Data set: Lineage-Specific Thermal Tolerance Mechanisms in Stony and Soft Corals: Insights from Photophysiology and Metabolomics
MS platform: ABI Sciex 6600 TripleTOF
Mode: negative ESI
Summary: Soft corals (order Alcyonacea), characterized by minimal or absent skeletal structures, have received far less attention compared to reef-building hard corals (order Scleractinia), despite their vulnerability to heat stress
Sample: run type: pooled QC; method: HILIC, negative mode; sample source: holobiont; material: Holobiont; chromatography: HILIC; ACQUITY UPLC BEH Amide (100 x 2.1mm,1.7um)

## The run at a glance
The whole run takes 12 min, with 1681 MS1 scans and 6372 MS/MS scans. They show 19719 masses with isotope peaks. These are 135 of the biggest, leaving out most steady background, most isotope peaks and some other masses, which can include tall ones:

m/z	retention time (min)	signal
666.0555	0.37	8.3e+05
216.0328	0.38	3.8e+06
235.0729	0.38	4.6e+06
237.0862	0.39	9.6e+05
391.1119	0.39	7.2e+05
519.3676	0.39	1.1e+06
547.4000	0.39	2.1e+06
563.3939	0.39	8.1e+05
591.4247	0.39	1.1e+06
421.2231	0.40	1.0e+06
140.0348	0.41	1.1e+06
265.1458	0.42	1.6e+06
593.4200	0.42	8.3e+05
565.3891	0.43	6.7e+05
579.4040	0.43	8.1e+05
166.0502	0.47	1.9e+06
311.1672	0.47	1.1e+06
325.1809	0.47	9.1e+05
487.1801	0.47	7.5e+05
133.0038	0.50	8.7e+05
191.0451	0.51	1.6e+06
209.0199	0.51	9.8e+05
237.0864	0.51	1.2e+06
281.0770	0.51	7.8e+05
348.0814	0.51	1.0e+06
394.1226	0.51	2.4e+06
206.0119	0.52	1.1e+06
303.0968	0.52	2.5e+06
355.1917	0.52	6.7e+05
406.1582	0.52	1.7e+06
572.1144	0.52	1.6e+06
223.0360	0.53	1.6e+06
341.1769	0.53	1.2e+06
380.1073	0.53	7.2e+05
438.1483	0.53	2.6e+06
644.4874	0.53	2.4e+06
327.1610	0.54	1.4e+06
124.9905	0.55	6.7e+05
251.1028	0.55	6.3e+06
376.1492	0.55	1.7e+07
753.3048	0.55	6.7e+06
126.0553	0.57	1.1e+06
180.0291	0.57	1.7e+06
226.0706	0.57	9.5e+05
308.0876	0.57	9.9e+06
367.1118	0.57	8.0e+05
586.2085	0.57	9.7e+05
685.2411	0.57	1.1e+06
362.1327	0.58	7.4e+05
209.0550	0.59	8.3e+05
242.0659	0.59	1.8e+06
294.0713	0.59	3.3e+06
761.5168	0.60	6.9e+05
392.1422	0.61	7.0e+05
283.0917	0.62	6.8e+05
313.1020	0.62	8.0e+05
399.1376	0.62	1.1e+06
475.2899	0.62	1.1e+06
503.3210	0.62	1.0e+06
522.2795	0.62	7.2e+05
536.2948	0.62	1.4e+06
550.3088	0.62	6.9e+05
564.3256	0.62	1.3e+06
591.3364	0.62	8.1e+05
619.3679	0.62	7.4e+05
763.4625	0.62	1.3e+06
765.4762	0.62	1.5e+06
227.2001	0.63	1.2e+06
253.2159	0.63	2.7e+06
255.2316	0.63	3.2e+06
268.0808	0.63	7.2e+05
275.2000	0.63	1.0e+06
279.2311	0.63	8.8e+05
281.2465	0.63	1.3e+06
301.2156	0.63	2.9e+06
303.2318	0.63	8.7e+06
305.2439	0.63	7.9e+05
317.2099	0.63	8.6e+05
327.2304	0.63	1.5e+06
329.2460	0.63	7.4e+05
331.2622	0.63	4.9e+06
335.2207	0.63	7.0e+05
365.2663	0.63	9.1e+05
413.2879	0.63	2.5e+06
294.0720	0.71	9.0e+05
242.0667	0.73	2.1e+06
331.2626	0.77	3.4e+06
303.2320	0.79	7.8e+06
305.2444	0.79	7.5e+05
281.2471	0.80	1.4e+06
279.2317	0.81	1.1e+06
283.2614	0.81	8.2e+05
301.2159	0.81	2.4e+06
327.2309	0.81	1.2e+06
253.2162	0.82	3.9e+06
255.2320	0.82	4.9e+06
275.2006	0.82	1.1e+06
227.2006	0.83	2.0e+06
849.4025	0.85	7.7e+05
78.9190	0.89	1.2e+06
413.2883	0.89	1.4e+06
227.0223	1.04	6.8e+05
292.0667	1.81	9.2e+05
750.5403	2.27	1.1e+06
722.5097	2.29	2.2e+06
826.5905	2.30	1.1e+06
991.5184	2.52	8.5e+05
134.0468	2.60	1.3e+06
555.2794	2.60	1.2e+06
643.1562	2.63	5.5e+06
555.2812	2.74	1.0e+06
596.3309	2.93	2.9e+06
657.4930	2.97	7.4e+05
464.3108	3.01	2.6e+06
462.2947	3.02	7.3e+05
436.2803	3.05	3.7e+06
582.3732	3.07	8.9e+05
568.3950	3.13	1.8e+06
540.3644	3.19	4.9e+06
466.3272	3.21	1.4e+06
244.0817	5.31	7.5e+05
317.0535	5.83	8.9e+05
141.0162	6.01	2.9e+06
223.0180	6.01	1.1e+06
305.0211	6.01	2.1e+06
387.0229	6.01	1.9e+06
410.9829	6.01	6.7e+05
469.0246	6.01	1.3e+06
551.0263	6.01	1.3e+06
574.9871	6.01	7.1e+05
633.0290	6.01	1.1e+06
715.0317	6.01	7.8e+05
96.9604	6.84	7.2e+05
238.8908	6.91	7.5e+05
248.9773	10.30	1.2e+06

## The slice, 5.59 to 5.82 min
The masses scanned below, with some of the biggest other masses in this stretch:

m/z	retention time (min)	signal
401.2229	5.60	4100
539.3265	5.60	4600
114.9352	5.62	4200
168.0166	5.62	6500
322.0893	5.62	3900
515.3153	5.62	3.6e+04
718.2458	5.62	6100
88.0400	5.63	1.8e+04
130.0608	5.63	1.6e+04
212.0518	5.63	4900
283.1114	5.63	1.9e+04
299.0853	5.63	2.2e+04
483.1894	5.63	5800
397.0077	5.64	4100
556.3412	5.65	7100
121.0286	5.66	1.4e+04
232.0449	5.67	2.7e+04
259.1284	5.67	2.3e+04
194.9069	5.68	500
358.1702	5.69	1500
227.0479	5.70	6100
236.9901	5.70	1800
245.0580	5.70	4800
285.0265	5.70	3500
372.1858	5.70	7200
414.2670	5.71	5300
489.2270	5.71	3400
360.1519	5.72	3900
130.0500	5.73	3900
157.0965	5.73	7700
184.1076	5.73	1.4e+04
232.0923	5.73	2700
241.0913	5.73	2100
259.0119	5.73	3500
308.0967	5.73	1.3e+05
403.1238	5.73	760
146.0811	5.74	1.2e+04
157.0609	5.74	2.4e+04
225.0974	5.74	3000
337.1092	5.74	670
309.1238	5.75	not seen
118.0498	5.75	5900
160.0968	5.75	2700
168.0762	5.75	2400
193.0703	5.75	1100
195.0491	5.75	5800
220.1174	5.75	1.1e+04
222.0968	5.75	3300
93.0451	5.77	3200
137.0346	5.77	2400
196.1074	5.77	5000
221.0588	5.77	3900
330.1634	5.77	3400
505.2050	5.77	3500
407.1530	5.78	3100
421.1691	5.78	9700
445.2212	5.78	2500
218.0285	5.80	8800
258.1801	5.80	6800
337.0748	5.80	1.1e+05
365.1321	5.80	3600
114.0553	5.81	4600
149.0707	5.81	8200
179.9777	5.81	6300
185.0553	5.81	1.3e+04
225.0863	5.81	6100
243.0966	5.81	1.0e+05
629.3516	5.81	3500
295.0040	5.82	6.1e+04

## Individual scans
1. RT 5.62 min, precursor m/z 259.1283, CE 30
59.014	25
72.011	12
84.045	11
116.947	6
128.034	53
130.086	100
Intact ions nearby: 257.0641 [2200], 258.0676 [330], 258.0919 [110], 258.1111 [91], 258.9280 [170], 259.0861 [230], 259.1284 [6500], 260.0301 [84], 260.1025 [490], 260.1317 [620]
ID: Ion formula C11H19N2O5-; adduct and structure open. Likely class: Carboxylic acids and derivatives.
Fragment ions:
- 59.014 C2H3O2-
- 84.045 C4H6NO- loss of C7H13NO4
- 128.034 C5H6NO3- loss of C6H13NO2
- 130.086 C6H12NO2- loss of C5H7NO3

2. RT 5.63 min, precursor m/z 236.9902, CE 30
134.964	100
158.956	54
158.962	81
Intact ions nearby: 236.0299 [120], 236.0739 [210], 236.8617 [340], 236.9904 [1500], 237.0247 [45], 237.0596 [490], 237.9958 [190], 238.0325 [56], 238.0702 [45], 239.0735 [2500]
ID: Reads as inorganic or metal-containing ion. This scan alone may not settle the call.

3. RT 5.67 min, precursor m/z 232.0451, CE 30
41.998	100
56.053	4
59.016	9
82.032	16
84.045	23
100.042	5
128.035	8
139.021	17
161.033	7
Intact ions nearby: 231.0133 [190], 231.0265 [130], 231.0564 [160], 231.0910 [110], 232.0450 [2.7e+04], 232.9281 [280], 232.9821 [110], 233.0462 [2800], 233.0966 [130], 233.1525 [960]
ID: Tentative composition C6H9F3NO5-. This ion alone may not settle the call.
Fragment ions:
- 41.998 CNO- loss of C5H9F3O4
- 82.032 CH5FNO2- loss of C5H4F2O3
- 84.045 C4H6NO- loss of C2H3F3O4
- 100.042 C4H6NO2- loss of C2H3F3O3
- 139.021 C4H5F2O3- loss of C2H4FNO2

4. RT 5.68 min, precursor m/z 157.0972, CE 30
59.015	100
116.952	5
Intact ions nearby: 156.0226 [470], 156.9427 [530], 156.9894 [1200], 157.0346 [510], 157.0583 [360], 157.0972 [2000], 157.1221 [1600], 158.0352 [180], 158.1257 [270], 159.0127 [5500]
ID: Likely formula C7H14N2O2 ([M-H]-, ion C7H13N2O2-). This scan alone may not settle the call. The spectrum may be mixed.
Fragment ions:
- 59.015 C2H3O2- loss of C5H10N2

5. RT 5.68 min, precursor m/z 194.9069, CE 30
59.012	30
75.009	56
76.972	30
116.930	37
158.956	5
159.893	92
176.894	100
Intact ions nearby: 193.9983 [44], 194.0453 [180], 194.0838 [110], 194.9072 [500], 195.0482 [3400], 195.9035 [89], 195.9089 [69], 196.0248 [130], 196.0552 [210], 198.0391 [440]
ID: Reads as inorganic or metal-containing ion. The spectrum may be mixed.

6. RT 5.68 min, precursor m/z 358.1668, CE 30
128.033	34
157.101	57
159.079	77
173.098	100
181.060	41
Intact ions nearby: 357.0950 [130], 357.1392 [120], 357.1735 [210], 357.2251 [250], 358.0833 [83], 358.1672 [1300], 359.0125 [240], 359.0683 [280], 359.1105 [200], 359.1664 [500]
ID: Tentative composition C20H24NO5-.
Fragment ions:
- 128.033 C5H6NO3-
- 157.101 C12H13-
- 173.098 C12H13O- loss of C8H11NO4

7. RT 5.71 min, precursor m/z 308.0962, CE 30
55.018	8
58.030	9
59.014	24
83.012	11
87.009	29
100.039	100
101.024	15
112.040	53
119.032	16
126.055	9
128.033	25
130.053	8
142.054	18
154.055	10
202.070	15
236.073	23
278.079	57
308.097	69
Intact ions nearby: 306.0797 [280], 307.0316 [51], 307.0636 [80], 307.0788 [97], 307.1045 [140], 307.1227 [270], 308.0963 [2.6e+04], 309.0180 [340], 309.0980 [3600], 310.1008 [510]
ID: Likely formula C11H19NO9 ([M-H]-, ion C11H18NO9-).
Ranked candidates for C11H19NO9 [M-H]-:
- CC(=O)NC1C(OC(CO)C(=O)O)OC(CO)C(O)C1O (in silico) (0.15)
- CC(=O)N(C(CO)C(=O)O)C1OC(CO)C(O)C(O)C1O (0.04)
- not listed (0.81)
Fragment ions:
- 55.018 C3H3O-
- 58.030 C2H4NO-
- 59.014 C2H3O2-
- 83.012 C4H3O2-
- 87.009 C3H3O3-
- 100.039 C4H6NO2-
- 101.024 C4H5O3-
- 112.040 C5H6NO2- loss of C6H12O7
- 126.055 C6H8NO2- loss of C5H10O7
- 128.033 C5H6NO3- loss of C6H12O6
- 202.070 C8H12NO5- loss of C3H6O4
- 308.097 precursor

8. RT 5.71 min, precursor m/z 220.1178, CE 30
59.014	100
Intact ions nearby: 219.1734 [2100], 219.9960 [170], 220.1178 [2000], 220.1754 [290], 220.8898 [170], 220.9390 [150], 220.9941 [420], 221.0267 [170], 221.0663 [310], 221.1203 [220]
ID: Likely formula C9H19NO5 ([M-H]-, ion C9H18NO5-).
Fragment ions:
- 59.014 C2H3O2- loss of C7H15NO3

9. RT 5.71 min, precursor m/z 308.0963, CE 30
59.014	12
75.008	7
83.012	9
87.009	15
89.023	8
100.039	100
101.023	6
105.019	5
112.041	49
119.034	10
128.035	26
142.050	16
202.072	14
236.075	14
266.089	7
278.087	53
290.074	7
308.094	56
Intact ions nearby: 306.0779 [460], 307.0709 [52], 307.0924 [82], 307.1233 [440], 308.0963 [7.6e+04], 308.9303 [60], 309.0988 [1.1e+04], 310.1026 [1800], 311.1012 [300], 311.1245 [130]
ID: Mass differences fit CH2O to 278.087, C6H12O6 to 128.035. Ranked ion formulas (unconfirmed): C11H18NO9- 0.65. The first would be C11H19NO9 as [M-H]-. If C11H18NO9-: peaks explained: 278.087 C10H16NO8-, 266.089 C9H16NO8-, 236.075 C8H14NO7-, 202.072 C8H12NO5-, 142.050 C6H8NO3-, 128.035 C5H6NO3-, 119.034 C4H7O4-, 112.041 C5H6NO2-, 105.019 C3H5O4-, 101.023 C4H5O3-, 100.039 C4H6NO2-, 89.023 C3H5O3-, 87.009 C3H3O3-, 83.012 C4H3O2-, 75.008 C2H3O3-, 59.014 C2H3O2-.

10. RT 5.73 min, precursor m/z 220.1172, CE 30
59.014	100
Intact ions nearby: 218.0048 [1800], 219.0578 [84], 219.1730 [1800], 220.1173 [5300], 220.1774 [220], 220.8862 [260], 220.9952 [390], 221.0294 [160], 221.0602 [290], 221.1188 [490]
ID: Likely formula C9H19NO5 ([M-H]-, ion C9H18NO5-). This scan alone may not settle the call.
Fragment ions:
- 59.014 C2H3O2- loss of C7H15NO3

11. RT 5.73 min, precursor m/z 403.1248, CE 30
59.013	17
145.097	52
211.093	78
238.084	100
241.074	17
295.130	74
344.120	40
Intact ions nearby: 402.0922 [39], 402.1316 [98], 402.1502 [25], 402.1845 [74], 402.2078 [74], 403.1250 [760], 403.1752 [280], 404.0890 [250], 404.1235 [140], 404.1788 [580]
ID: Mass differences fit C6H10O5 to 241.074. By mass alone: 145.097 C6H13N2O2-, 59.013 C2H3O2-. Ranked ion formulas (unconfirmed): C16H24N2O8P- 0.14; C21H24ClN2O2S- 0.12.

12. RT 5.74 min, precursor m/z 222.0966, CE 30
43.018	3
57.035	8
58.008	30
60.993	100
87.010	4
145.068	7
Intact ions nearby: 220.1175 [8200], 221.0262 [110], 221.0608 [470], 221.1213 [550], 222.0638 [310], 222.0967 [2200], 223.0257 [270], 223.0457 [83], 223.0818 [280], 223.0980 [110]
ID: Tentative composition C8H16NO6-.
Fragment ions:
- 57.035 C3H5O- loss of C5H11NO5
- 60.993 CHO3- loss of C7H15NO3

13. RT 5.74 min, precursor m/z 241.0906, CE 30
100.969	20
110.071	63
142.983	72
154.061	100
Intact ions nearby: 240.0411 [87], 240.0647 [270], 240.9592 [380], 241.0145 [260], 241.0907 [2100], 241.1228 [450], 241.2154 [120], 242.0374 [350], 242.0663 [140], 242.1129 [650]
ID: Tentatively Ser-His, NC(CO)C(=O)NC(Cc1cnc[nH]1)C(=O)O or a related isomer (C9H14N4O4, [M-H]-). This scan alone may not settle the call.
Ranked candidates:
- Ser-His, NC(CO)C(=O)NC(Cc1cnc[nH]1)C(=O)O as [M-H]- (0.24)
- 2-acetamido-3-(1H-imidazol-5-yl)propanamide, CC(=O)NC(Cc1cnc[nH]1)C(N)=O as [M+HCOO]- (0.07)
- Nt-Histidinylalanine, NC(Cc1cn(CC(N)C(=O)O)cn1)C(=O)O as [M-H]- (0.05)
- not listed (0.64)
Fragment ions:
- 110.071 C5H8N3- loss of C4H5NO4
- 154.061 C6H8N3O2- loss of C3H5NO2

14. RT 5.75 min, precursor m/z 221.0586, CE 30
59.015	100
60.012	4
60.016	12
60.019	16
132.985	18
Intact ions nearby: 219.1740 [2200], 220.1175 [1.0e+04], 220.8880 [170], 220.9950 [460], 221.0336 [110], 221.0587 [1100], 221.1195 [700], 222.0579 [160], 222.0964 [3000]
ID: Tentative composition C7H13N2O4S-. This scan alone may not settle the call. The spectrum may be mixed.
Fragment ions:
- 59.015 C2H3O2- loss of C5H10N2O2S

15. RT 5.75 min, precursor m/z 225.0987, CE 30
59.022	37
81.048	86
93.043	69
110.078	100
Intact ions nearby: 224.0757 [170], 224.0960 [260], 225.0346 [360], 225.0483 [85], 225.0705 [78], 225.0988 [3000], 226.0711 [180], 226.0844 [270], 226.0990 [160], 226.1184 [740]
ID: Ion formula C9H13N4O3-; adduct and structure open. Some main peaks are unassigned, so the spectrum may be mixed.

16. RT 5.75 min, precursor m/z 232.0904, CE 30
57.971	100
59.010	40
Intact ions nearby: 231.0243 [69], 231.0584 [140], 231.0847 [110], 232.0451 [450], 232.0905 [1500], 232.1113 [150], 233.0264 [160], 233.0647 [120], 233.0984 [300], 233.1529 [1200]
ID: Tentative composition C8H14N3O5-. This scan alone may not settle the call. Some main peaks are unassigned, so the spectrum may be mixed.

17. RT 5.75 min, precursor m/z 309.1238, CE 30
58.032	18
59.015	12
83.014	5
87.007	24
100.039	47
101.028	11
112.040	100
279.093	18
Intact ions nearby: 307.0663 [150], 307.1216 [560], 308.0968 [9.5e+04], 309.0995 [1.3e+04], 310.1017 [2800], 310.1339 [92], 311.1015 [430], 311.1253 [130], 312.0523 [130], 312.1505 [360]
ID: Tentative composition C18H17N2O3-.
Ranked candidates for C18H18N2O3 [M-H]-:
- Nc1cccc(C=CC=CC=CC(=O)NC2=C(O)CCC2=O)c1 (0.14)
- not listed (0.86)
Fragment ions:
- 59.015 C2H3O2-
- 83.014 C4H3O2-
- 87.007 C3H3O3-
- 100.039 C4H6NO2-
- 112.040 C5H6NO2- loss of C13H11NO

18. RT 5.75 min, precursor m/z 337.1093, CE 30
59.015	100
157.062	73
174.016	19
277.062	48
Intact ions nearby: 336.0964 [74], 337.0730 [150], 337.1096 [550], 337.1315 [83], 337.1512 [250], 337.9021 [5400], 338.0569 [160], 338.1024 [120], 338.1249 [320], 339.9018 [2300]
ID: Tentatively gamma-Glutamylmethionine, CSCCC(NC(=O)CCC(N)C(=O)O)C(=O)O (C10H18N2O5S, [M+CH3COO]-). This ion alone may not settle the call.
Fragment ions:
- 59.015 C2H3O2-
- 157.062 C6H9N2O3- loss of C6H12O4S

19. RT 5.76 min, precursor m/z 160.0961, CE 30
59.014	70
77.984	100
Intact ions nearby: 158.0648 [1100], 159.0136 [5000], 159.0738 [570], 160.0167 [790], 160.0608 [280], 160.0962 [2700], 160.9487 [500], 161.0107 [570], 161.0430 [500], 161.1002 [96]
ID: Ion formula C7H14NO3-; adduct and structure open. This scan alone may not settle the call. Some main peaks are unassigned, so the spectrum may be mixed.

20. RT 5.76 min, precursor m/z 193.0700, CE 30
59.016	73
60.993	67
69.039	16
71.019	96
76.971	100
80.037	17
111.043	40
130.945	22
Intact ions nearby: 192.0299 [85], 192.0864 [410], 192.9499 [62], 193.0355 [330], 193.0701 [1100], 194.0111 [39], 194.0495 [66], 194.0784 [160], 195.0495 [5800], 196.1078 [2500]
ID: Ion formula C7H13O6-; adduct and structure open. This scan alone may not settle the call. Some main peaks are unassigned, so the spectrum may be mixed.

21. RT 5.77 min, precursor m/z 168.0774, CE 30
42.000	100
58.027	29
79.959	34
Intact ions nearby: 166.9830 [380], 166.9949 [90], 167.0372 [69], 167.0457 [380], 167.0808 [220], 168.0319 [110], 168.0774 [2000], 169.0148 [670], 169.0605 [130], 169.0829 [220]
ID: Tentative composition C7H10N3O2-.
Fragment ions:
- 42.000 CNO- loss of C6H10N2O

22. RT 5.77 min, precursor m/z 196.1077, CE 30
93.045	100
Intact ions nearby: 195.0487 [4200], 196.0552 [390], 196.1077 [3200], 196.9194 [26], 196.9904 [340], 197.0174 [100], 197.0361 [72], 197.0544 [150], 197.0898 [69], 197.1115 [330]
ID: Likely formula C9H15N3O2 ([M-H]-, ion C9H14N3O2-). Likely class: Carboxylic acids and derivatives.
Ranked candidates for C9H15N3O2 [M-H]-:
- Hercynine, C[N+](C)(C)C(Cc1cnc[nH]1)C(=O)[O-] (0.45)
- 3-(1H-imidazol-5-yl)-2-(propylamino)propanoic acid, CCCNC(Cc1cnc[nH]1)C(=O)O (0.03)
- not listed (0.52)
Fragment ions:
- 93.045 C5H5N2- loss of C4H9NO2

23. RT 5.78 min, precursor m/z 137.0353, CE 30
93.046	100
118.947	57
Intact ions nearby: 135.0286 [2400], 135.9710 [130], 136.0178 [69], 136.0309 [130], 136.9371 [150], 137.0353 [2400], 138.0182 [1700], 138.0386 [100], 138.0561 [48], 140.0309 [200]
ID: Ion formula C6H5N2O2-; adduct and structure open. Possibly formed in the source.
Fragment ions:
- 93.046 C5H5N2- loss of CO2

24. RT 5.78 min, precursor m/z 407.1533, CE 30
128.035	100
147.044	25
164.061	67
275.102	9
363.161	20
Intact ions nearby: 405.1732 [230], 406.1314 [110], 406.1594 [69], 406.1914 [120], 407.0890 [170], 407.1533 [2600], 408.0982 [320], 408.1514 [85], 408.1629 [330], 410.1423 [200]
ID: Tentatively Asn-Glu-Phe, NC(=O)CC(N)C(=O)NC(CCC(=O)O)C(=O)NC(Cc1ccccc1)C(=O)O or a related isomer (C18H24N4O7, [M-H]-). This scan alone may not settle the call.
Ranked candidates for C18H24N4O7 [M-H]-:
- Asn-Glu-Phe, NC(=O)CC(N)C(=O)NC(CCC(=O)O)C(=O)NC(Cc1ccccc1)C(=O)O (0.34)
- not listed (0.66)
Fragment ions:
- 128.035 C5H6NO3-
- 147.044 C9H7O2-

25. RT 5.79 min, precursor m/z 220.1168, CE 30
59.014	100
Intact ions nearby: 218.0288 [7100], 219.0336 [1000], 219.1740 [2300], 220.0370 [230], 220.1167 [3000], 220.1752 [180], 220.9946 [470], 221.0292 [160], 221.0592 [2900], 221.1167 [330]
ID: Likely formula C9H19NO5 ([M-H]-, ion C9H18NO5-). This scan alone may not settle the call.
Fragment ions:
- 59.014 C2H3O2- loss of C7H15NO3

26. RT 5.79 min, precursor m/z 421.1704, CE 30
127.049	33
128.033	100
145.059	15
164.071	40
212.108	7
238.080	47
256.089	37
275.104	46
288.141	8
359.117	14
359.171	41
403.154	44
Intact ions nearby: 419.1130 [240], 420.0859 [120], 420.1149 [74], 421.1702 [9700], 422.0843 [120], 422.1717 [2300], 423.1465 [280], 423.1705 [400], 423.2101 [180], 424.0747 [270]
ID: Likely formula C19H26N4O7 ([M-H]-, ion C19H25N4O7-).
Ranked candidates for C19H26N4O7 [M-H]-:
- Gln-Glu-Phe, NC(=O)CCC(N)C(=O)NC(CCC(=O)O)C(=O)NC(Cc1ccccc1)C(=O)O (0.45)
- not listed (0.55)
Fragment ions:
- 164.071 C9H10NO2-
- 212.108 C14H14NO-
- 256.089 C17H10N3-
- 275.104 C14H15N2O4- loss of C5H10N2O3
- 359.171 C18H23N4O4- loss of CH2O3

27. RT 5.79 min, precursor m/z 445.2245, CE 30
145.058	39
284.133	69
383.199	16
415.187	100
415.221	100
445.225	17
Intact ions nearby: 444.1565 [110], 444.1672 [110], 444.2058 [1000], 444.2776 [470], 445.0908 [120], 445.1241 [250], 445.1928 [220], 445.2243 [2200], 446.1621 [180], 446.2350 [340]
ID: Ion formula C25H33O7-; adduct and structure open. This scan alone may not settle the call. Some main peaks are unassigned, so the spectrum may be mixed.

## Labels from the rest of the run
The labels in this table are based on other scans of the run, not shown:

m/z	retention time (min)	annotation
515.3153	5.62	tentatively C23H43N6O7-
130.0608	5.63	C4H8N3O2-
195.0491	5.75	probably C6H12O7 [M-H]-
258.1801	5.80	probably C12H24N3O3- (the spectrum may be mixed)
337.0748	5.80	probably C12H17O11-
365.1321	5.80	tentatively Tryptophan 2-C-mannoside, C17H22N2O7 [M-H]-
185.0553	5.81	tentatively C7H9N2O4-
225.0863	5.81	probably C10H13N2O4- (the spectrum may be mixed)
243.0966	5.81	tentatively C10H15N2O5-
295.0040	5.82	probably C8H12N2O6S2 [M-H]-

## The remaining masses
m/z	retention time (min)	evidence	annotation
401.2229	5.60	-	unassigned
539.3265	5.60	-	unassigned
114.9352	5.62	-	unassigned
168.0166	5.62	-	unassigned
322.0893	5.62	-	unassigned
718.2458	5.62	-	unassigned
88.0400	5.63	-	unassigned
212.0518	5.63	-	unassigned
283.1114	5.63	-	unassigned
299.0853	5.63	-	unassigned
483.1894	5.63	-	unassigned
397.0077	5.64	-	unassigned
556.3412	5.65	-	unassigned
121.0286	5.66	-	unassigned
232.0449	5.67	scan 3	tentatively C6H9F3NO5-
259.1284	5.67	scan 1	C11H19N2O5-
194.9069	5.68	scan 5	probably an inorganic or metal-containing ion
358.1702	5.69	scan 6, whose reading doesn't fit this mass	unassigned
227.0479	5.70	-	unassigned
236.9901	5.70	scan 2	probably an inorganic or metal-containing ion
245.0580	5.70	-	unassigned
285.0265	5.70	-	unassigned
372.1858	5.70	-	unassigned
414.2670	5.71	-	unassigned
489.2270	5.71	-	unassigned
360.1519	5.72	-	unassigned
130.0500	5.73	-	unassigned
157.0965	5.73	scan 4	probably C7H14N2O2 [M-H]- (the spectrum may be mixed)
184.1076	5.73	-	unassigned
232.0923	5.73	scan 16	tentatively C8H14N3O5- (the spectrum may be mixed)
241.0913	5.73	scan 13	tentatively Ser-His or an isomer, C9H14N4O4 [M-H]-
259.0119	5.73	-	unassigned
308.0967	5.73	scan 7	probably C11H19NO9 [M-H]-
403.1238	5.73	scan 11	unassigned
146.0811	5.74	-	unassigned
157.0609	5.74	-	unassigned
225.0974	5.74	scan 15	probably C9H13N4O3- (the spectrum may be mixed)
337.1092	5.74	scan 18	tentatively gamma-Glutamylmethionine, C10H18N2O5S [M+CH3COO]-
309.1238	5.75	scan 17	tentatively C18H17N2O3- (not in the survey scan, so doubtful)
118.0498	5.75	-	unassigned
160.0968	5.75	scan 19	probably C7H14NO3- (the spectrum may be mixed)
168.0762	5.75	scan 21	tentatively C7H10N3O2-
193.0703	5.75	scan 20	probably C7H13O6- (the spectrum may be mixed)
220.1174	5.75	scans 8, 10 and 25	probably C9H19NO5 [M-H]-
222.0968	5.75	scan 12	tentatively C8H16NO6-
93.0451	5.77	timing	probably an in-source fragment of the molecule that gives 196.1074 (C9H15N3O2)
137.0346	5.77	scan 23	probably C6H5N2O2-
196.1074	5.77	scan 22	probably C9H15N3O2 [M-H]-
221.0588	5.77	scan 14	tentatively C7H13N2O4S- (the spectrum may be mixed)
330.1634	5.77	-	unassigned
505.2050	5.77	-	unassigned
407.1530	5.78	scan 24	tentatively Asn-Glu-Phe or an isomer, C18H24N4O7 [M-H]-
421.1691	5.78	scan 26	probably C19H26N4O7 [M-H]-
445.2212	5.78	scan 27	probably C25H33O7- (the spectrum may be mixed)
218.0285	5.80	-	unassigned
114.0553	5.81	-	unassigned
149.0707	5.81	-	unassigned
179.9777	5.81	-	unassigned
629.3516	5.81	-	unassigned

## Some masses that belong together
- At 5.77 min, 2 masses probably come from one molecule, C9H15N3O2: 196.1074 [M-H]- and 93.0451 fragment.